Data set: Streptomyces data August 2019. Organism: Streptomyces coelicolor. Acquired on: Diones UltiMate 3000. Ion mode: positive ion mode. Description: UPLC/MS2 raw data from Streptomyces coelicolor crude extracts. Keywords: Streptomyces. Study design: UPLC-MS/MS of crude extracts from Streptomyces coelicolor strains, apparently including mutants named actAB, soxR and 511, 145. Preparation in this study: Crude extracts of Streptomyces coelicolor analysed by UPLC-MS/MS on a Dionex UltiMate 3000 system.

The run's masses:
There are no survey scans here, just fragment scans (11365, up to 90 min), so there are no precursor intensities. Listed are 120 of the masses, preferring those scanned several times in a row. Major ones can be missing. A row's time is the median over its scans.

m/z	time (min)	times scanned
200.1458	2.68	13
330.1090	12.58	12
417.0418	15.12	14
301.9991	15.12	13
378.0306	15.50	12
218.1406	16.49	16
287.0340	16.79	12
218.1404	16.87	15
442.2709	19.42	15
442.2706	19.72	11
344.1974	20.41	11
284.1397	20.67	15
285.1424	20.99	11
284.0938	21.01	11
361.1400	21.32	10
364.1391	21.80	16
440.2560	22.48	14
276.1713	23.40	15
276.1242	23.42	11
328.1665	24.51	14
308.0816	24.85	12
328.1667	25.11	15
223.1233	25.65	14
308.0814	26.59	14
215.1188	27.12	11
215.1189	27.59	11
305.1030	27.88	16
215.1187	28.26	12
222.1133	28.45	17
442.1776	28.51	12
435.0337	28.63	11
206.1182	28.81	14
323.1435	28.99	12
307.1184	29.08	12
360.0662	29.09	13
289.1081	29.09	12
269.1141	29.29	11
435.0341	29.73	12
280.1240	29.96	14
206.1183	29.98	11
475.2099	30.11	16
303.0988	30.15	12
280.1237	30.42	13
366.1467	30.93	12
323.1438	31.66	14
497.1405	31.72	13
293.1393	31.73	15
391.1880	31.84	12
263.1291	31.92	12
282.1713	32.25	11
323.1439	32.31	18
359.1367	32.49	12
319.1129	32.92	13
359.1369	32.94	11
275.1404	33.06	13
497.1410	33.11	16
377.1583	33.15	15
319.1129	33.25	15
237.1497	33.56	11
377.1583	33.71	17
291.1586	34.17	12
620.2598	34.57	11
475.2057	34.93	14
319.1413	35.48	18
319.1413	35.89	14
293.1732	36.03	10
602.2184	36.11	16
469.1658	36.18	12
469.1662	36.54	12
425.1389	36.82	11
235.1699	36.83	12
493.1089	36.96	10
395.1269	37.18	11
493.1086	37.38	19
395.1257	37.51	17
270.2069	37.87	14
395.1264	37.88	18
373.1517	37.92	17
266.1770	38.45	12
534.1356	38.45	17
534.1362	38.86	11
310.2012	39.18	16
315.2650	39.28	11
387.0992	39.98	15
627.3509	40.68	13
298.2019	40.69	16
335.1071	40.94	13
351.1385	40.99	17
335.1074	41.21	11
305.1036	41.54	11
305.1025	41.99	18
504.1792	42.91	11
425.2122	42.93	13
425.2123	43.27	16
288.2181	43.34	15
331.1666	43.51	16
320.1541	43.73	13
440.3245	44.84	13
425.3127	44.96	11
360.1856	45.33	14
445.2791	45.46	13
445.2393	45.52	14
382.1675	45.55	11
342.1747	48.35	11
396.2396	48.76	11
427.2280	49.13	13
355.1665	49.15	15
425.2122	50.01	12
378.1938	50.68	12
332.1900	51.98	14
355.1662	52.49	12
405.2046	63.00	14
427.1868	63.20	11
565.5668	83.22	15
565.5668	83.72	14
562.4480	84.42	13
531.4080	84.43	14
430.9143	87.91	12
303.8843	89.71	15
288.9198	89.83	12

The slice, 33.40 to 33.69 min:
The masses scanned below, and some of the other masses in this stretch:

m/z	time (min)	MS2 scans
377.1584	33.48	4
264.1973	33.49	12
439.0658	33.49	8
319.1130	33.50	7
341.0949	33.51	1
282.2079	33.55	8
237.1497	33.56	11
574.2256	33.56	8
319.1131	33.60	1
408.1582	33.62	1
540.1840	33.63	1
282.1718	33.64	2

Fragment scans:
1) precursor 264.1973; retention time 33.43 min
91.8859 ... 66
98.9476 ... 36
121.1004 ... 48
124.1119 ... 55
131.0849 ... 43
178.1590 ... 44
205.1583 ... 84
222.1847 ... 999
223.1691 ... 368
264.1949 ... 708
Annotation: Composition C16H26NO2+; not identified further.

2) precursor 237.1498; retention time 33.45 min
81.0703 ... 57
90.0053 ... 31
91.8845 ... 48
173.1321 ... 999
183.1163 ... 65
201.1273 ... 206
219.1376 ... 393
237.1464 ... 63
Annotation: Likely formula C14H20O3 ([M+H]+, ion C14H21O3+).
Ranked candidates for C14H20O3 [M+H]+:
O=C1CC(O)C2CC3CCCC34CCC(O4)C12, p=0.07
C=C1CC2C(CCC3(C)C(O)CCC23)OC1=O, p=0.04
Oblongolide P, CC1CC2C=CC3COC(=O)C3(C)C2CC1O, p=0.04
none of these, p=0.85

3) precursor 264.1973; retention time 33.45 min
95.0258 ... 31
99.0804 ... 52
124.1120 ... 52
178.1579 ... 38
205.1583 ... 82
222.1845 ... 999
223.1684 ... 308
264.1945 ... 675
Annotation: Fragments: 223.1684 C14H23O2+, 222.1845 C14H24NO+. Composition C16H26NO2+; not identified further.

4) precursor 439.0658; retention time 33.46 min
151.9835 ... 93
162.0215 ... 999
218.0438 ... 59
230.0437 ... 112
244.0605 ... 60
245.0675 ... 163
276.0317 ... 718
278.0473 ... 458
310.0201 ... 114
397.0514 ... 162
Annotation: Mass differences fit C2H2O to 397.0514, C5H7NO3 to 310.0201.

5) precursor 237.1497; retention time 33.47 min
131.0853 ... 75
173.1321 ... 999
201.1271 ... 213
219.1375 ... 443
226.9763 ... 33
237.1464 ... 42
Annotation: Likely formula C14H20O3 ([M+H]+, ion C14H21O3+).
Ranked candidates for C14H20O3 [M+H]+:
Oblongolide P, CC1CC2C=CC3COC(=O)C3(C)C2CC1O, p=0.17
Phomaone E, CC1CCC2C(C=CC3COC(=O)C32C)C1O, p=0.07
Ochracene H, CC1CCC2(C)C(=CCCC2O)C=C1C(=O)O, p=0.03
none of these, p=0.73

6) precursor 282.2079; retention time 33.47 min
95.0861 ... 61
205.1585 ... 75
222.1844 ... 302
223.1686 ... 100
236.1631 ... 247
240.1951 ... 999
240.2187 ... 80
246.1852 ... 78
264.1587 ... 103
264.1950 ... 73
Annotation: Assigned ions: 240.1951 C14H26NO2+, 222.1844 C14H24NO+. Composition C16H28NO3+; not identified further.

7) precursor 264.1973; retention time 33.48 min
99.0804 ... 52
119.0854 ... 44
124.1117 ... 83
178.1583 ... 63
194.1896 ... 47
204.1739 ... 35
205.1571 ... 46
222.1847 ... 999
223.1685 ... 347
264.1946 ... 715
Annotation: Peaks explained: 223.1685 C14H23O2+, 222.1847 C14H24NO+. Composition C16H26NO2+; not identified further.

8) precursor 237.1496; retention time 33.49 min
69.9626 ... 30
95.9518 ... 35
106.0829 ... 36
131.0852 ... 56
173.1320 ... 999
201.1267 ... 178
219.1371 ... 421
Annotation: Likely formula C14H20O3 ([M+H]+, ion C14H21O3+).
Ranked candidates for C14H20O3 [M+H]+:
Oblongolide P, CC1CC2C=CC3COC(=O)C3(C)C2CC1O, p=0.15
Phomaone E, CC1CCC2C(C=CC3COC(=O)C32C)C1O, p=0.03
none of these, p=0.82

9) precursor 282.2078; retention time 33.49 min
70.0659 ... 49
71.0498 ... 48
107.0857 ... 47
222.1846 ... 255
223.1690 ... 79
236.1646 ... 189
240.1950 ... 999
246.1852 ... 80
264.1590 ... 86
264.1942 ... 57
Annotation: Fragments: 264.1942 C16H26NO2+, 246.1852 C16H24NO+, 240.1950 C14H26NO2+, 236.1646 C14H22NO2+, 223.1690 C14H23O2+, 222.1846 C14H24NO+. Composition C16H28NO3+; not identified further.

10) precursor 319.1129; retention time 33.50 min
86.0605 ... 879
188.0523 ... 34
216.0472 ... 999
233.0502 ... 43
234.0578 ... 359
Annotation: Best ion formula, uncertain: C16H19N2O3S+.

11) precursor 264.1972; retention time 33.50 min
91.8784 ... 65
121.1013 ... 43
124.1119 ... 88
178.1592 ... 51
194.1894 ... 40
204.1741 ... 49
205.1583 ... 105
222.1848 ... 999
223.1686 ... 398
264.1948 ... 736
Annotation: Composition C16H26NO2+; not identified further.

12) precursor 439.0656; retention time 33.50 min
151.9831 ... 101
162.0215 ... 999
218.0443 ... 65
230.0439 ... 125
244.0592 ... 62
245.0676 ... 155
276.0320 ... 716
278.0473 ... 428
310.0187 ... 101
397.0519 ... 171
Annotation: Mass differences fit C2H2O to 397.0519, C5H7NO3 to 310.0187.

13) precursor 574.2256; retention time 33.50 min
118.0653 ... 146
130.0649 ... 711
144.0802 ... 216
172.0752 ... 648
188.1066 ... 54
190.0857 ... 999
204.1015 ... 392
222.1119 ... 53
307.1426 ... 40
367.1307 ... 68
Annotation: By mass alone: 130.0649 C9H8N+, 118.0653 C8H8N+. Often a marker: 130.0649 (indole methylene); isomers are possible.

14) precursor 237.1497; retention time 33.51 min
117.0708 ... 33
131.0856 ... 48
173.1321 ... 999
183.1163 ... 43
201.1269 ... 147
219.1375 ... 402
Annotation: Likely formula C14H20O3 ([M+H]+, ion C14H21O3+).
Ranked candidates for C14H20O3 [M+H]+:
C=C1C(=O)OC2CCC3CCC(C)(O)C3CC12, p=0.14
Oblongolide P, CC1CC2C=CC3COC(=O)C3(C)C2CC1O, p=0.05
Ochracene H, CC1CCC2(C)C(=CCCC2O)C=C1C(=O)O, p=0.05
Phomaone E, CC1CCC2C(C=CC3COC(=O)C32C)C1O, p=0.04
none of these, p=0.72

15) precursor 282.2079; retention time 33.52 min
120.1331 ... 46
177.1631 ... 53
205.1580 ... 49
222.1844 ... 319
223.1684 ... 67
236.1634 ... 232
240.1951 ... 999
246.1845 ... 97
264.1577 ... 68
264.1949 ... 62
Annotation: Composition C16H28NO3+; not identified further.

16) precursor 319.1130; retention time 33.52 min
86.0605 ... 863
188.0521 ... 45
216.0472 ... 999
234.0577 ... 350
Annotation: Best ion formula, uncertain: C16H19N2O3S+.

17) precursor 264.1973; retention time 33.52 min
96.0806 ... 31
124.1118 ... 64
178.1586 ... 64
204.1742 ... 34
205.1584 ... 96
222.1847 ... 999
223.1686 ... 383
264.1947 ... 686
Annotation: Composition C16H26NO2+; not identified further.

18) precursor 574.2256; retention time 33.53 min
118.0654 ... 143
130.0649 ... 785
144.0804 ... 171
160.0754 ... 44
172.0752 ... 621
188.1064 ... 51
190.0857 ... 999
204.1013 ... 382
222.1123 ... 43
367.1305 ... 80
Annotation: Formula candidates: C36H32NO6+, score 0.10. By mass alone: 118.0654 C8H8N+.

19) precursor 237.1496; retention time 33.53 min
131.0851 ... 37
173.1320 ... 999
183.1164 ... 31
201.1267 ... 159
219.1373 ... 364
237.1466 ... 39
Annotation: Likely formula C14H20O3 ([M+H]+, ion C14H21O3+).
Ranked candidates for C14H20O3 [M+H]+:
Oblongolide P, CC1CC2C=CC3COC(=O)C3(C)C2CC1O, p=0.16
Phomaone E, CC1CCC2C(C=CC3COC(=O)C32C)C1O, p=0.04
none of these, p=0.80

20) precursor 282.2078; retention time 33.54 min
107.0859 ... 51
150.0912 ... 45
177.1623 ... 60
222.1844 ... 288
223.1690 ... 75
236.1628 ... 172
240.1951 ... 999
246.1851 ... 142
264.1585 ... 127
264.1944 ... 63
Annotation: Composition C16H28NO3+; not identified further.

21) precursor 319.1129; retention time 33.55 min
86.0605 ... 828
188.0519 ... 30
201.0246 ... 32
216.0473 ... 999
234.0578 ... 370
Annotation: Assigned product ions: 234.0578 C12H12NO2S+, 216.0473 C12H10NOS+, 86.0605 C4H8NO+. Best ion formula, uncertain: C16H19N2O3S+.

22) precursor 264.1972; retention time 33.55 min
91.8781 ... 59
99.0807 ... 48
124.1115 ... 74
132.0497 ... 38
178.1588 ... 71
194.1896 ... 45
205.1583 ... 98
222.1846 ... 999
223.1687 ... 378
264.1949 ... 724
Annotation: Peaks explained: 223.1687 C14H23O2+, 222.1846 C14H24NO+. Composition C16H26NO2+; not identified further.

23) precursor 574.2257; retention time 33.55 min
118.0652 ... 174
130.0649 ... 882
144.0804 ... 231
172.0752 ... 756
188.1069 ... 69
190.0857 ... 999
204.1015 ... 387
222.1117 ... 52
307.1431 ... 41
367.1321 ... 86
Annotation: Formula candidates: C36H32NO6+, score 0.19. By mass alone: 130.0649 C9H8N+, 118.0652 C8H8N+. Often a marker: 130.0649 (indole methylene); isomers are possible.

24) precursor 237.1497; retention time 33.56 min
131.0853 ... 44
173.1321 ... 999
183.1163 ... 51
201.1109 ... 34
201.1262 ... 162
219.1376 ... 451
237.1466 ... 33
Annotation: Composition C14H21O3+; not identified further.

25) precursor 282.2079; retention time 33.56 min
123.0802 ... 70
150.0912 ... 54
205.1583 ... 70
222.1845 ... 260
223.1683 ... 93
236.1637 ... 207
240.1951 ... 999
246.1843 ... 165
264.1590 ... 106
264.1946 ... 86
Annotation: Composition C16H28NO3+; not identified further.

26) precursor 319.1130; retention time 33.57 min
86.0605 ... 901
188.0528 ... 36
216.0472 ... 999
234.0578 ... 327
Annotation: Best ion formula, uncertain: C16H19N2O3S+.

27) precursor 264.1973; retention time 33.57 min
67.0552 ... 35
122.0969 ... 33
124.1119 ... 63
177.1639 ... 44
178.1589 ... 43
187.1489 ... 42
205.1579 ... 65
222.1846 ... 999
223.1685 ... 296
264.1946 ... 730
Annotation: Likely formula C16H25NO2 ([M+H]+, ion C16H26NO2+).

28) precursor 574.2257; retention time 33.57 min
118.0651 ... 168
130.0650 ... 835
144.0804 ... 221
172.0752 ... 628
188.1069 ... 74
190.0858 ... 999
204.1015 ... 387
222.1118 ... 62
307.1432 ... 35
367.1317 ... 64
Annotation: Formula candidates: C36H32NO6+, score 0.20. By mass alone: 130.0650 C9H8N+, 118.0651 C8H8N+. Often a marker: 130.0650 (indole methylene); isomers are possible.

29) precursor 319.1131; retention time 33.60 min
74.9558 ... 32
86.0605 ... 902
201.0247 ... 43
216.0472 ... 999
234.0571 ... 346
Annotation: Best ion formula, uncertain: C16H19N2O3S+.

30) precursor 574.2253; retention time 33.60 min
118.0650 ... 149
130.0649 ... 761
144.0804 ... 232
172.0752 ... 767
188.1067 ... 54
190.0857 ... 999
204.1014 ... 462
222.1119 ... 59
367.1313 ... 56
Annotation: By mass alone: 130.0649 C9H8N+, 118.0650 C8H8N+. Often a marker: 130.0649 (indole methylene); isomers are possible.

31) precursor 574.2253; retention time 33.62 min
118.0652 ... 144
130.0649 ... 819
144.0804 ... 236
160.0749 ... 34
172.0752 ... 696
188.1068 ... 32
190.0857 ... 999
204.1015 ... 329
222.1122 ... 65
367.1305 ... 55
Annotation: By mass alone: 130.0649 C9H8N+, 118.0652 C8H8N+. Often a marker: 130.0649 (indole methylene); isomers are possible.

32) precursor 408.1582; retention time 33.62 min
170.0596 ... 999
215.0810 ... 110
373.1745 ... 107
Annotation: Assigned ions: 215.0810 C12H11N2O2+, 170.0596 C11H8NO+. Likely formula C22H21N3O5 ([M+H]+, ion C22H22N3O5+).

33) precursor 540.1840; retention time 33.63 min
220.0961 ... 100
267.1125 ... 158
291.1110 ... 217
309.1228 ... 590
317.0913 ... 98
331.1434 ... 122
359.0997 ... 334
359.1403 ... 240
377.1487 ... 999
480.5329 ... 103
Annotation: Likely formula C27H29N3O7S ([M+H]+, ion C27H30N3O7S+). This scan alone may not settle the call.

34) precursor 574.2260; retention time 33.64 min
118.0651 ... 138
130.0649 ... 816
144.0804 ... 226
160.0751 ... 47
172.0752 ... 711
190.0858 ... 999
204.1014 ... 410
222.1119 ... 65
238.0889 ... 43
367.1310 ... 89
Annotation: Formula candidates: C36H32NO6+, score 0.21; C33H36NO6S+, score 0.08. By mass alone: 130.0649 C9H8N+, 118.0651 C8H8N+. Often a marker: 130.0649 (indole methylene); isomers are possible.

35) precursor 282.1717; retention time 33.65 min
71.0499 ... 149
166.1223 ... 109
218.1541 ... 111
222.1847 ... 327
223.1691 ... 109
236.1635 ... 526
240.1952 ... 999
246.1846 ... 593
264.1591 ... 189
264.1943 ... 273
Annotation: Assigned product ions: 264.1591 C15H22NO3+, 236.1635 C14H22NO2+, 218.1541 C14H20NO+, 71.0499 C4H7O+. Best ion formula, uncertain: C15H24NO4+. Much of the strong signal is not assigned to this ion.

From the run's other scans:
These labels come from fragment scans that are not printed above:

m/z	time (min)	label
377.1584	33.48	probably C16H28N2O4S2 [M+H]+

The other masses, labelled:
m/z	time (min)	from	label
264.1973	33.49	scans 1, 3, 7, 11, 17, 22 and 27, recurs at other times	probably C16H25NO2 [M+H]+ (perhaps background, or a peak's tail)
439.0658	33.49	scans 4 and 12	not assigned
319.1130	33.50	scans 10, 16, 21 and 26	tentatively C16H19N2O3S+
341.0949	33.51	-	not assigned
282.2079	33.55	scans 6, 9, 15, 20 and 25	C16H28NO3+
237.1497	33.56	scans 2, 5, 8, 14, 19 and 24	probably C14H20O3 [M+H]+
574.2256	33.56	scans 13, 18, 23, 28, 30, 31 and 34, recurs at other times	not assigned (perhaps background, or a peak's tail)
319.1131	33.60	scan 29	tentatively C16H19N2O3S+
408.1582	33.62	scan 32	probably C22H21N3O5 [M+H]+
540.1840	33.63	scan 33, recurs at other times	probably C27H29N3O7S [M+H]+ (perhaps background, or a peak's tail)
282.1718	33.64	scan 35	tentatively C15H24NO4+ (the spectrum may be mixed)